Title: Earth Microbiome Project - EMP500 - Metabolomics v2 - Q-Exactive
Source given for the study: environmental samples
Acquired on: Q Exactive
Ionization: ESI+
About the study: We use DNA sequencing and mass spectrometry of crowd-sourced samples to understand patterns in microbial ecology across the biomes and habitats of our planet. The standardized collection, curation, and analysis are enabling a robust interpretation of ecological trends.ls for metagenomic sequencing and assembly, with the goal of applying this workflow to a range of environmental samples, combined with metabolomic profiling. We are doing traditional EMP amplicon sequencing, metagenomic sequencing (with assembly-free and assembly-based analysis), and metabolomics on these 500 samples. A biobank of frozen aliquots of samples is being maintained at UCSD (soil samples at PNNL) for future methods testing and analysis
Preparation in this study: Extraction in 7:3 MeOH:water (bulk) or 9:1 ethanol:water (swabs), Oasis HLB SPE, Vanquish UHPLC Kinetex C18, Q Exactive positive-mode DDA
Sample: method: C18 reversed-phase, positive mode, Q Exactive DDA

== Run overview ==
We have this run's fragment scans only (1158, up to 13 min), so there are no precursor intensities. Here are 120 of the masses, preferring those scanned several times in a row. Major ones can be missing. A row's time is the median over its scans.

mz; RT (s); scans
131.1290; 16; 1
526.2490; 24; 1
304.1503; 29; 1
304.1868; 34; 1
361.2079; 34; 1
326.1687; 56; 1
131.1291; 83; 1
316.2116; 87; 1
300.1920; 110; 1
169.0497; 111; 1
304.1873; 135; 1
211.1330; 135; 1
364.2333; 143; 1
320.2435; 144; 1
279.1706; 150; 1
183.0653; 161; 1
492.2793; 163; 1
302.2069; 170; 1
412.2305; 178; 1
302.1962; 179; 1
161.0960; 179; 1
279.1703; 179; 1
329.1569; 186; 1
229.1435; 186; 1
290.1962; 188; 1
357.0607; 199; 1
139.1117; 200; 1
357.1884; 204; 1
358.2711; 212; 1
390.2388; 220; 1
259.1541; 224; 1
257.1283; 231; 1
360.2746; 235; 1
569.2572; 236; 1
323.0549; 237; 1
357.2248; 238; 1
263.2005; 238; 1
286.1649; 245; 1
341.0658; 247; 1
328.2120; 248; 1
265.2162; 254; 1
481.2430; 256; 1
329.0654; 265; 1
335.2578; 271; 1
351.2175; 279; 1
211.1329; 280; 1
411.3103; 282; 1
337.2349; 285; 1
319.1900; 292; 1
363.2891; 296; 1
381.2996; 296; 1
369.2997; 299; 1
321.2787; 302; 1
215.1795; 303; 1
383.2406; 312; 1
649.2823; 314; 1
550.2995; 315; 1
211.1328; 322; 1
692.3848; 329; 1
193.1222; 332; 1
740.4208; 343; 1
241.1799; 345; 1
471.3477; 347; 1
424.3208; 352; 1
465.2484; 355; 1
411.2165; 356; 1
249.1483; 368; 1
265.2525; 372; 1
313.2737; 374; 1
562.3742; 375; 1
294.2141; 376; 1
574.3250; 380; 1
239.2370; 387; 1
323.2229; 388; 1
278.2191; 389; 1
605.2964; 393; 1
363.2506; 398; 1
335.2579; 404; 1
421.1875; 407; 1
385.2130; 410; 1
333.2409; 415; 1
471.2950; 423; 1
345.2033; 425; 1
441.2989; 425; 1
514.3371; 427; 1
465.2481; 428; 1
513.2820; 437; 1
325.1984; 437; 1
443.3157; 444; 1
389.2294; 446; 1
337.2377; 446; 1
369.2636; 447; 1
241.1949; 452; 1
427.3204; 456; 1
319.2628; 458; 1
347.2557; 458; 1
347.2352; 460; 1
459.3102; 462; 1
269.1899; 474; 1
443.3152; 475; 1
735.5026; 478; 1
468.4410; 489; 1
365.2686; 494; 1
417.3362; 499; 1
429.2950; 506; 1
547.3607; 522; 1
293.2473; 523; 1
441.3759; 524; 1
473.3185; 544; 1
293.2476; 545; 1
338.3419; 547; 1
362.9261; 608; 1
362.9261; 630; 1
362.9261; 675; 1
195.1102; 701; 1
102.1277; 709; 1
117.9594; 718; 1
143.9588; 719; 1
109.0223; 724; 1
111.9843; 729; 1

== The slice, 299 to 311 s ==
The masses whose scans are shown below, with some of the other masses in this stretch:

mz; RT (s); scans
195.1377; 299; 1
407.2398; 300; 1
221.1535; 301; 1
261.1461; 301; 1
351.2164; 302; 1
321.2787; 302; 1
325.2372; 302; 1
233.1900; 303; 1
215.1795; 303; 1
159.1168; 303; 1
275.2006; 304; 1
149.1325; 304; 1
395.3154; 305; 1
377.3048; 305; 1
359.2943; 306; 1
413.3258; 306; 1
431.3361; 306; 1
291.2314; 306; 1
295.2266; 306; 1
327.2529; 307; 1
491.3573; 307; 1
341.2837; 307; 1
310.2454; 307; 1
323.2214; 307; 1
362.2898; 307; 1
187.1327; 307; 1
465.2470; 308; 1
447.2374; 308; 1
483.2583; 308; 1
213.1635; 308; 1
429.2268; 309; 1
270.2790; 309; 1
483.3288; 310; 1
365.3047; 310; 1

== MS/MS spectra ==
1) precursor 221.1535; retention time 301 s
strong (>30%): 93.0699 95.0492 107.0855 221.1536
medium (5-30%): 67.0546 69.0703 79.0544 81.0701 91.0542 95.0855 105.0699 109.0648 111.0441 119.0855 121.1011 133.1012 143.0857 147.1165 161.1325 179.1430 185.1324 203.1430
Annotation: Ion formula C14H21O2+; adduct and structure open.
Fragment ions: 67.0546: C5H7+ loss of C9H14O2; 69.0703: C5H9+ loss of C9H12O2; 79.0544: C6H7+ loss of C8H14O2; 81.0701: C6H9+ loss of C8H12O2; 91.0542: C7H7+ loss of C7H14O2; 93.0699: C7H9+ loss of C7H12O2; 95.0492: C6H7O+ loss of C8H14O; 95.0855: C7H11+ loss of C7H10O2; 105.0699: C8H9+ loss of C6H12O2; 107.0855: C8H11+ loss of C6H10O2; 109.0648: C7H9O+ loss of C7H12O; 111.0441: C6H7O2+ loss of C8H14; 119.0855: C9H11+ loss of C5H10O2; 143.0857: C11H11+; 161.1325: C12H17+ loss of C2H4O2; 179.1430: C12H19O+ loss of C2H2O; 185.1324: C14H17+ loss of 2 H2O; 203.1430: C14H19O+ loss of H2O; 221.1536: C14H21O2+ (precursor)

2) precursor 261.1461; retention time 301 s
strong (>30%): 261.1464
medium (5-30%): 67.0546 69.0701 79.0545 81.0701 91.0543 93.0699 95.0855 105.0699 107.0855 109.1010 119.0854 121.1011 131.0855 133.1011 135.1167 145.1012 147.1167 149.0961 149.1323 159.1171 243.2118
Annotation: Best ion formula, uncertain: C14H22NaO3+.
Fragment ions: 67.0546: C5H7+ loss of C9H15NaO3; 69.0701: C5H9+ loss of C9H13NaO3; 79.0545: C6H7+ loss of C8H15NaO3; 81.0701: C6H9+ loss of C8H13NaO3; 91.0543: C7H7+ loss of C7H15NaO3; 93.0699: C7H9+ loss of C7H13NaO3; 95.0855: C7H11+ loss of C7H11NaO3; 105.0699: C8H9+ loss of C6H13NaO3; 107.0855: C8H11+ loss of C6H11NaO3; 109.1010: C8H13+ loss of C6H9NaO3; 119.0854: C9H11+ loss of C5H11NaO3; 149.0961: C10H13O+ loss of C4H9NaO2; 149.1323: C11H17+ loss of C3H5NaO3; 159.1171: C12H15+; 261.1464: C14H22NaO3+ (precursor)

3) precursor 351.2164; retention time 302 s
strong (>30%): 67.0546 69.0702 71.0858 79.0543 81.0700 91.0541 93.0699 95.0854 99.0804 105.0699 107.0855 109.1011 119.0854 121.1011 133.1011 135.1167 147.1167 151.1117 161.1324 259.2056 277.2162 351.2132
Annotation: Mass differences fit C2H2O3 to 277.2162. Ranked ion formulas (unconfirmed): C20H31O5+, score 0.89. If C20H31O5+: fragments: 277.2162 C18H29O2+, 259.2056 C18H27O+, 161.1324 C12H17+, 151.1117 C10H15O+, 119.0854 C9H11+, 109.1011 C8H13+, 107.0855 C8H11+, 105.0699 C8H9+, 99.0804 C6H11O+, 95.0854 C7H11+, 93.0699 C7H9+, 91.0541 C7H7+, 81.0700 C6H9+, 79.0543 C6H7+, 71.0858 C5H11+, 69.0702 C5H9+, 67.0546 C5H7+.

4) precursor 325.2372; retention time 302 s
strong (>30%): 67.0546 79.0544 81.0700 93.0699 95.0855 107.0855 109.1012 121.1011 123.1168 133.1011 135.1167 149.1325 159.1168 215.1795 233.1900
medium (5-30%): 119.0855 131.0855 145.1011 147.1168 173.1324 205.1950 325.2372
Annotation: Likely the lipid MG 16:3 (C19H32O4, [M+H]+).
Fragment ions: 67.0546: C5H7+; 79.0544: C6H7+; 81.0700: C6H9+; 93.0699: C7H9+; 95.0855: C7H11+; 107.0855: C8H11+; 109.1012: C8H13+; 119.0855: C9H11+; 123.1168: C9H15+; 149.1325: C11H17+ loss of C8H16O4; 159.1168: C12H15+; 173.1324: C13H17+; 205.1950: C15H25+ loss of C4H8O4; 215.1795: C16H23+; 233.1900: C16H25O+ loss of C3H8O3; 325.2372: C19H33O4+ (precursor)

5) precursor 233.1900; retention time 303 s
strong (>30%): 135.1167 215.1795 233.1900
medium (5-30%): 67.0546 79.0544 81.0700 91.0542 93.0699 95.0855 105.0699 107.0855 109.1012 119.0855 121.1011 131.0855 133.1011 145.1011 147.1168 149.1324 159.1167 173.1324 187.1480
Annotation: Ion formula C16H25O+; adduct and structure open.
Fragment ions: 67.0546: C5H7+ loss of C11H18O; 79.0544: C6H7+ loss of C10H18O; 81.0700: C6H9+ loss of C10H16O; 91.0542: C7H7+ loss of C9H18O; 93.0699: C7H9+ loss of C9H16O; 95.0855: C7H11+ loss of C9H14O; 105.0699: C8H9+ loss of C8H16O; 107.0855: C8H11+ loss of C8H14O; 109.1012: C8H13+ loss of C8H12O; 119.0855: C9H11+ loss of C7H14O; 149.1324: C11H17+ loss of C5H8O; 159.1167: C12H15+ loss of C4H10O; 173.1324: C13H17+ loss of C3H8O; 187.1480: C14H19+ loss of C2H6O; 215.1795: C16H23+ loss of H2O; 233.1900: C16H25O+ (precursor)

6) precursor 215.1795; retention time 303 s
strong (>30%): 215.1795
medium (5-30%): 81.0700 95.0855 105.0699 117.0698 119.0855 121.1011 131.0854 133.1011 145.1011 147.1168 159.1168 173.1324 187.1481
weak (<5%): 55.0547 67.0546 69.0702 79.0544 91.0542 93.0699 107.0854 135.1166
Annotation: Ion formula C16H23+; adduct and structure open.
Fragment ions: 55.0547: C4H7+ loss of C12H16; 67.0546: C5H7+ loss of C11H16; 69.0702: C5H9+ loss of C11H14; 79.0544: C6H7+ loss of C10H16; 81.0700: C6H9+ loss of C10H14; 91.0542: C7H7+ loss of C9H16; 93.0699: C7H9+ loss of C9H14; 95.0855: C7H11+ loss of C9H12; 105.0699: C8H9+ loss of C8H14; 107.0854: C8H11+ loss of C8H12; 117.0698: C9H9+ loss of C7H14; 119.0855: C9H11+ loss of C7H12; 159.1168: C12H15+ loss of C4H8; 173.1324: C13H17+ loss of C3H6; 187.1481: C14H19+ loss of C2H4; 215.1795: C16H23+ (precursor)

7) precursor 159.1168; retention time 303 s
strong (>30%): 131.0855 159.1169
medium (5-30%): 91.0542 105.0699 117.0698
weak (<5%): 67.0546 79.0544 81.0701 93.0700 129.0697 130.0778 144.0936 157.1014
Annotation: Ion formula C12H15+; adduct and structure open.
Fragment ions: 67.0546: C5H7+ loss of C7H8; 79.0544: C6H7+ loss of C6H8; 81.0701: C6H9+ loss of C6H6; 91.0542: C7H7+ loss of C5H8; 93.0700: C7H9+ loss of C5H6; 105.0699: C8H9+ loss of C4H6; 117.0698: C9H9+ loss of C3H6; 159.1169: C12H15+ (precursor)

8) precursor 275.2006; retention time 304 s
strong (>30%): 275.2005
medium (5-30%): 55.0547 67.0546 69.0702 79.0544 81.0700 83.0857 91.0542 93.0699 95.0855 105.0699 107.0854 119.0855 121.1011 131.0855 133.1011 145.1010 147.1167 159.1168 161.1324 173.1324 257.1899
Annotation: Ion formula C18H27O2+; adduct and structure open. Class: Fatty Acyls.
Fragment ions: 55.0547: C4H7+; 67.0546: C5H7+; 69.0702: C5H9+; 79.0544: C6H7+ loss of C12H20O2; 81.0700: C6H9+ loss of C12H18O2; 83.0857: C6H11+ loss of C12H16O2; 91.0542: C7H7+ loss of C11H20O2; 93.0699: C7H9+ loss of C11H18O2; 95.0855: C7H11+ loss of C11H16O2; 105.0699: C8H9+ loss of C10H18O2; 107.0854: C8H11+ loss of C10H16O2; 119.0855: C9H11+ loss of C9H16O2; 159.1168: C12H15+ loss of C6H12O2; 161.1324: C12H17+ loss of C6H10O2; 173.1324: C13H17+ loss of C5H10O2; 257.1899: C18H25O+ loss of H2O; 275.2005: C18H27O2+ (precursor)

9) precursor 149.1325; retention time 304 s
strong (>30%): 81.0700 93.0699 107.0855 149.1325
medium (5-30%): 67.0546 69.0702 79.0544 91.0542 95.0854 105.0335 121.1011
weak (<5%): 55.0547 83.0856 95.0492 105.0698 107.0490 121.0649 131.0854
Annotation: Ion formula C11H17+; adduct and structure open.
Fragment ions: 55.0547: C4H7+ loss of C7H10; 67.0546: C5H7+ loss of C6H10; 69.0702: C5H9+ loss of C6H8; 79.0544: C6H7+ loss of C5H10; 81.0700: C6H9+ loss of C5H8; 83.0856: C6H11+ loss of C5H6; 91.0542: C7H7+ loss of C4H10; 93.0699: C7H9+ loss of C4H8; 95.0854: C7H11+ loss of C4H6; 105.0698: C8H9+ loss of C3H8; 107.0855: C8H11+ loss of C3H6; 149.1325: C11H17+ (precursor)

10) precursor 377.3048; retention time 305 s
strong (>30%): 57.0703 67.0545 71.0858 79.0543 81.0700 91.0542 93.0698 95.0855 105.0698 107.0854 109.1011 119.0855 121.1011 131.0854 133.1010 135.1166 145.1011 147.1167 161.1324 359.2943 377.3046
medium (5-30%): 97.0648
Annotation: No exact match. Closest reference: FA 18:2;O3 ([M+H-2H2O]+ 293.2111), shifted by +84.0939 (+C6H12). Ion formula C24H41O3+. Likely change: C6H12 more (longer chain). Treat the relationship as a lead only.
Fragment ions: 67.0545: C5H7+; 79.0543: C6H7+; 81.0700: C6H9+; 91.0542: C7H7+; 93.0698: C7H9+; 95.0855: C7H11+; 97.0648: C6H9O+; 105.0698: C8H9+; 107.0854: C8H11+; 109.1011: C8H13+; 119.0855: C9H11+; 161.1324: C12H17+; 359.2943: C24H39O2+ loss of H2O; 377.3046: C24H41O3+ (precursor)

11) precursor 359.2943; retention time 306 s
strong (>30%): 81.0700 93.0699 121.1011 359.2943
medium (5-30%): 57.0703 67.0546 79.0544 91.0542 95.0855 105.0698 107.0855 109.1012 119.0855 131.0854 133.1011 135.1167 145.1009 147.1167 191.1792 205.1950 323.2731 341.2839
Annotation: Ion formula C24H39O2+; adduct and structure open.
Fragment ions: 57.0703: C4H9+; 67.0546: C5H7+; 79.0544: C6H7+; 81.0700: C6H9+; 91.0542: C7H7+; 93.0699: C7H9+; 95.0855: C7H11+; 105.0698: C8H9+; 107.0855: C8H11+; 109.1012: C8H13+; 119.0855: C9H11+; 191.1792: C14H23+ loss of C10H16O2; 205.1950: C15H25+ loss of C9H14O2; 323.2731: C24H35+ loss of 2 H2O; 341.2839: C24H37O+ loss of H2O; 359.2943: C24H39O2+ (precursor)

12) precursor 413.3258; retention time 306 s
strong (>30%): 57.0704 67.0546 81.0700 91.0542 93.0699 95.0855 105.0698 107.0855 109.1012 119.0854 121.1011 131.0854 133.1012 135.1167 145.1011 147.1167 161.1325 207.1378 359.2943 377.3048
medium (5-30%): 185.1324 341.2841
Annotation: C24H45O5+; most likely C24H44O5 as [M+H]+. No structure assigned.
Fragment ions: 57.0704: C4H9+; 67.0546: C5H7+; 81.0700: C6H9+; 91.0542: C7H7+; 93.0699: C7H9+; 95.0855: C7H11+; 105.0698: C8H9+; 107.0855: C8H11+; 109.1012: C8H13+; 119.0854: C9H11+; 161.1325: C12H17+; 185.1324: C14H17+; 207.1378: C13H19O2+; 341.2841: C24H37O+; 359.2943: C24H39O2+ loss of 3 H2O; 377.3048: C24H41O3+ loss of 2 H2O

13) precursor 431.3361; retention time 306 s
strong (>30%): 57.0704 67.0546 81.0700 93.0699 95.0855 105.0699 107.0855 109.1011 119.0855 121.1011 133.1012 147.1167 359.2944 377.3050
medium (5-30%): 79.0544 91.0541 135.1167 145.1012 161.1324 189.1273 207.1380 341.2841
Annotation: C24H47O6+; most likely C24H46O6 as [M+H]+. No structure assigned.
Fragment ions: 57.0704: C4H9+; 67.0546: C5H7+; 79.0544: C6H7+; 81.0700: C6H9+; 91.0541: C7H7+; 93.0699: C7H9+; 95.0855: C7H11+; 105.0699: C8H9+; 107.0855: C8H11+; 109.1011: C8H13+; 119.0855: C9H11+; 161.1324: C12H17+; 189.1273: C13H17O+; 207.1380: C13H19O2+; 341.2841: C24H37O+; 359.2944: C24H39O2+; 377.3050: C24H41O3+ loss of 3 H2O

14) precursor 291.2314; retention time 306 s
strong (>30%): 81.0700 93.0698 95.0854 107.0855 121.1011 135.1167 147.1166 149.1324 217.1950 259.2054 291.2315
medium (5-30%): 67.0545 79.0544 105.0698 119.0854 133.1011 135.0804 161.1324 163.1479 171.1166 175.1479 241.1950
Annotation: Ion formula C19H31O2+; adduct and structure open. Class: Fatty Acyls.
Fragment ions: 67.0545: C5H7+; 79.0544: C6H7+; 81.0700: C6H9+; 93.0698: C7H9+ loss of C12H22O2; 95.0854: C7H11+ loss of C12H20O2; 105.0698: C8H9+ loss of C11H22O2; 107.0855: C8H11+ loss of C11H20O2; 119.0854: C9H11+ loss of C10H20O2; 135.0804: C9H11O+ loss of C10H20O; 149.1324: C11H17+ loss of C8H14O2; 161.1324: C12H17+ loss of C7H14O2; 163.1479: C12H19+ loss of C7H12O2; 175.1479: C13H19+ loss of C6H12O2; 217.1950: C16H25+ loss of C3H6O2; 241.1950: C18H25+; 259.2054: C18H27O+ loss of CH4O; 291.2315: C19H31O2+ (precursor)

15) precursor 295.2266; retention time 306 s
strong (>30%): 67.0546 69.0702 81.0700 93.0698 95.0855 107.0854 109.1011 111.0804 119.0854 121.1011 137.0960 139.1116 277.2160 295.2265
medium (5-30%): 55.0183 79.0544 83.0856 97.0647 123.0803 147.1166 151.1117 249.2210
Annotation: Ion formula C18H31O3+; adduct and structure open.
Fragment ions: 55.0183: C3H3O+; 67.0546: C5H7+; 69.0702: C5H9+; 79.0544: C6H7+; 81.0700: C6H9+; 83.0856: C6H11+; 93.0698: C7H9+; 95.0855: C7H11+; 97.0647: C6H9O+ loss of C12H22O2; 107.0854: C8H11+ loss of C10H20O3; 109.1011: C8H13+ loss of C10H18O3; 111.0804: C7H11O+ loss of C11H20O2; 119.0854: C9H11+ loss of C9H20O3; 123.0803: C8H11O+ loss of C10H20O2; 137.0960: C9H13O+ loss of C9H18O2; 139.1116: C9H15O+ loss of C9H16O2; 151.1117: C10H15O+ loss of C8H16O2; 249.2210: C17H29O+ loss of CH2O2; 277.2160: C18H29O2+ loss of H2O; 295.2265: C18H31O3+ (precursor)

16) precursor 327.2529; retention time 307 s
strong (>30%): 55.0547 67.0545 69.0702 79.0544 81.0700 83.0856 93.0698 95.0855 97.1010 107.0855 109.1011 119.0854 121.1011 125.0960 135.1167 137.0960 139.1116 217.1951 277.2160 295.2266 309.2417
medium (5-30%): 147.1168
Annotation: C19H35O4+; most likely C19H34O4 as [M+H]+. No structure assigned.
Fragment ions: 55.0547: C4H7+; 67.0545: C5H7+; 69.0702: C5H9+; 79.0544: C6H7+; 81.0700: C6H9+; 83.0856: C6H11+; 93.0698: C7H9+; 95.0855: C7H11+; 97.1010: C7H13+; 107.0855: C8H11+; 109.1011: C8H13+; 119.0854: C9H11+; 125.0960: C8H13O+; 137.0960: C9H13O+ loss of C10H22O3; 139.1116: C9H15O+ loss of C10H20O3; 217.1951: C16H25+; 277.2160: C18H29O2+; 295.2266: C18H31O3+ loss of CH4O; 309.2417: C19H33O3+ loss of H2O

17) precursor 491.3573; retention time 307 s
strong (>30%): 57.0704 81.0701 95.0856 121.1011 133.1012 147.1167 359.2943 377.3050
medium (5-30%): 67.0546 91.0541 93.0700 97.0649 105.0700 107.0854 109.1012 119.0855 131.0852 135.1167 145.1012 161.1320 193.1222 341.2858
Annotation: Ranked ion formulas (unconfirmed): C26H51O8+, score 0.84. Top candidate: [M+H]+ of C26H50O8. If C26H51O8+: peaks explained: 377.3050 C24H41O3+, 359.2943 C24H39O2+, 193.1222 C12H17O2+, 161.1320 C12H17+, 119.0855 C9H11+, 109.1012 C8H13+, 107.0854 C8H11+, 105.0700 C8H9+, 97.0649 C6H9O+, 95.0856 C7H11+, 93.0700 C7H9+, 91.0541 C7H7+, 81.0701 C6H9+, 67.0546 C5H7+, 57.0704 C4H9+.

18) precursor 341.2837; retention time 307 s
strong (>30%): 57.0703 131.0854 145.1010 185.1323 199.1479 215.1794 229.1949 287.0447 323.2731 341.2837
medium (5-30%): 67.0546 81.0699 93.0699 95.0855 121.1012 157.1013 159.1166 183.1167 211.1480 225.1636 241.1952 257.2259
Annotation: Ion formula C24H37O+; adduct and structure open.
Fragment ions: 57.0703: C4H9+; 67.0546: C5H7+; 81.0699: C6H9+; 93.0699: C7H9+; 95.0855: C7H11+; 157.1013: C12H13+ loss of C12H24O; 159.1166: C12H15+ loss of C12H22O; 183.1167: C14H15+ loss of C10H22O; 185.1323: C14H17+ loss of C10H20O; 199.1479: C15H19+ loss of C9H18O; 211.1480: C16H19+ loss of C8H18O; 215.1794: C16H23+ loss of C8H14O; 225.1636: C17H21+ loss of C7H16O; 229.1949: C17H25+ loss of C7H12O; 241.1952: C18H25+ loss of C6H12O; 257.2259: C19H29+ loss of C5H8O; 323.2731: C24H35+ loss of H2O; 341.2837: C24H37O+ (precursor)

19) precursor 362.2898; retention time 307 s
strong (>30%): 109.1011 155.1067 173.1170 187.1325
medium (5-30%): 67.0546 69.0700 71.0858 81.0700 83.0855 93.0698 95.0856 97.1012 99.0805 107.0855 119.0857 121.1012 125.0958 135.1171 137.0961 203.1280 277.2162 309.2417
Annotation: C19H40NO5+; most likely C19H36O5 as [M+NH4]+. No structure assigned. Class: Fatty Acyls.
Fragment ions: 67.0546: C5H7+; 69.0700: C5H9+; 71.0858: C5H11+; 81.0700: C6H9+; 83.0855: C6H11+; 93.0698: C7H9+; 95.0856: C7H11+; 97.1012: C7H13+; 99.0805: C6H11O+; 107.0855: C8H11+; 109.1011: C8H13+; 119.0857: C9H11+; 125.0958: C8H13O+; 137.0961: C9H13O+; 155.1067: C9H15O2+; 173.1170: C9H17O3+ loss of C10H23NO2; 187.1325: C10H19O3+ loss of C9H21NO2; 203.1280: C10H19O4+ loss of C9H21NO; 277.2162: C18H29O2+; 309.2417: C19H33O3+ loss of 2 H2O + NH3

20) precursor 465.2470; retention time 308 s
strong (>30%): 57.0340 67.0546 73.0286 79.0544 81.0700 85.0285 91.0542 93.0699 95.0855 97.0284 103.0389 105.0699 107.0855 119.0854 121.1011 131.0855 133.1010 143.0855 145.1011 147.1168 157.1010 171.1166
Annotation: C25H37O8+; most likely C25H36O8 as [M+H]+. No structure assigned.
Fragment ions: 57.0340: C3H5O+; 67.0546: C5H7+; 73.0286: C3H5O2+; 79.0544: C6H7+; 81.0700: C6H9+; 85.0285: C4H5O2+; 91.0542: C7H7+; 93.0699: C7H9+; 95.0855: C7H11+; 97.0284: C5H5O2+; 103.0389: C4H7O3+; 105.0699: C8H9+; 107.0855: C8H11+; 119.0854: C9H11+; 143.0855: C11H11+; 157.1010: C12H13+; 171.1166: C13H15+

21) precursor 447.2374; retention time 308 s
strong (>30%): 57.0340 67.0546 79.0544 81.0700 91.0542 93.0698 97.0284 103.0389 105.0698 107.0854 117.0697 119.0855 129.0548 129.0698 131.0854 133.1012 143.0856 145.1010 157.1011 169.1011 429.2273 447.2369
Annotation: Ion formula C25H35O7+; adduct and structure open.
Fragment ions: 57.0340: C3H5O+; 67.0546: C5H7+; 79.0544: C6H7+; 81.0700: C6H9+; 91.0542: C7H7+; 93.0698: C7H9+; 97.0284: C5H5O2+; 103.0389: C4H7O3+; 105.0698: C8H9+; 107.0854: C8H11+; 117.0697: C9H9+; 119.0855: C9H11+; 129.0548: C6H9O3+; 129.0698: C10H9+; 143.0856: C11H11+; 157.1011: C12H13+; 169.1011: C13H13+; 429.2273: C25H33O6+ loss of H2O; 447.2369: C25H35O7+ (precursor)

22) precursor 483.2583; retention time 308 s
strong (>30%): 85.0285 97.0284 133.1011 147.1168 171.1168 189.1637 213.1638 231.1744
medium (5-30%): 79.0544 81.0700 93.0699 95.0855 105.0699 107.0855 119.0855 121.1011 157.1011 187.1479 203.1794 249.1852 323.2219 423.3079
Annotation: Best ion formula, uncertain: C25H39O9+.
Fragment ions: 79.0544: C6H7+; 81.0700: C6H9+; 85.0285: C4H5O2+; 93.0699: C7H9+; 95.0855: C7H11+; 97.0284: C5H5O2+; 105.0699: C8H9+; 107.0855: C8H11+; 119.0855: C9H11+; 157.1011: C12H13+; 171.1168: C13H15+; 187.1479: C14H19+; 189.1637: C14H21+; 203.1794: C15H23+; 213.1638: C16H21+; 231.1744: C16H23O+; 249.1852: C16H25O2+; 323.2219: C19H31O4+ loss of C6H8O5

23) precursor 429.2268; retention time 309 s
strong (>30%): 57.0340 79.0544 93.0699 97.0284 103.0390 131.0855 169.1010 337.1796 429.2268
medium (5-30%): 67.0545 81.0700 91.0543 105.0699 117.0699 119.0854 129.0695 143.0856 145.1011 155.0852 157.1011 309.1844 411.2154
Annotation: Ion formula C25H33O6+; adduct and structure open.
Fragment ions: 57.0340: C3H5O+; 67.0545: C5H7+; 79.0544: C6H7+; 81.0700: C6H9+; 91.0543: C7H7+; 93.0699: C7H9+; 97.0284: C5H5O2+; 103.0390: C4H7O3+; 105.0699: C8H9+; 117.0699: C9H9+; 119.0854: C9H11+; 129.0695: C10H9+; 143.0856: C11H11+; 155.0852: C12H11+; 157.1011: C12H13+; 169.1010: C13H13+; 309.1844: C21H25O2+ loss of C4H8O4; 337.1796: C22H25O3+ loss of C3H8O3; 411.2154: C25H31O5+ loss of H2O; 429.2268: C25H33O6+ (precursor)

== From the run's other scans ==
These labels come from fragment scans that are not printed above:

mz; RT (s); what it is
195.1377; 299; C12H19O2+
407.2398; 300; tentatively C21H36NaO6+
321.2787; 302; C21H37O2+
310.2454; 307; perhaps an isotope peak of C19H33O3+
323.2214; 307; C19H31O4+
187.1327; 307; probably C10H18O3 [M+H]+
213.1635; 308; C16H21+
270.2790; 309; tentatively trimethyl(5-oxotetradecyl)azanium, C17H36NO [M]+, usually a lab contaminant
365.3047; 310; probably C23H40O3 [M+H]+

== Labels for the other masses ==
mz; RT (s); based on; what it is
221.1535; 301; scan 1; C14H21O2+
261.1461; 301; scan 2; tentatively C14H22NaO3+
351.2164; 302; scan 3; not assigned
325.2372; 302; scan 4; likely MG 16:3, C19H32O4 [M+H]+
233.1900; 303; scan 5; C16H25O+
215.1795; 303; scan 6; C16H23+
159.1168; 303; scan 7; C12H15+
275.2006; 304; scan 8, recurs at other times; C18H27O2+ (perhaps background, or a peak's tail)
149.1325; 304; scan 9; C11H17+
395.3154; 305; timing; probably [M+H-2H2O]+ of the molecule that gives 431.3361 (C24H46O6)
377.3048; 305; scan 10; C24H41O3+
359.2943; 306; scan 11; C24H39O2+
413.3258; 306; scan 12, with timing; probably [M+H-H2O]+ of the molecule that gives 431.3361 (C24H46O6)
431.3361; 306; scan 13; probably C24H46O6 [M+H]+
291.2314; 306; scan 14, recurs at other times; C19H31O2+ (perhaps background, or a peak's tail)
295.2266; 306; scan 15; C18H31O3+
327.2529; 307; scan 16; probably C19H34O4 [M+H]+
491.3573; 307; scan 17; not assigned
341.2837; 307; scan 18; C24H37O+
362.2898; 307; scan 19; probably C19H36O5 [M+NH4]+
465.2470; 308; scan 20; probably C25H36O8 [M+H]+
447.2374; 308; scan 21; C25H35O7+
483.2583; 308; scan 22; tentatively C25H39O9+
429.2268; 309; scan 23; C25H33O6+
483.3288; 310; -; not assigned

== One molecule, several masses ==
- At 306 s, 3 masses probably come from one molecule, C24H46O6: 431.3361 [M+H]+, 413.3258 [M+H-H2O]+ and 395.3154 [M+H-2H2O]+.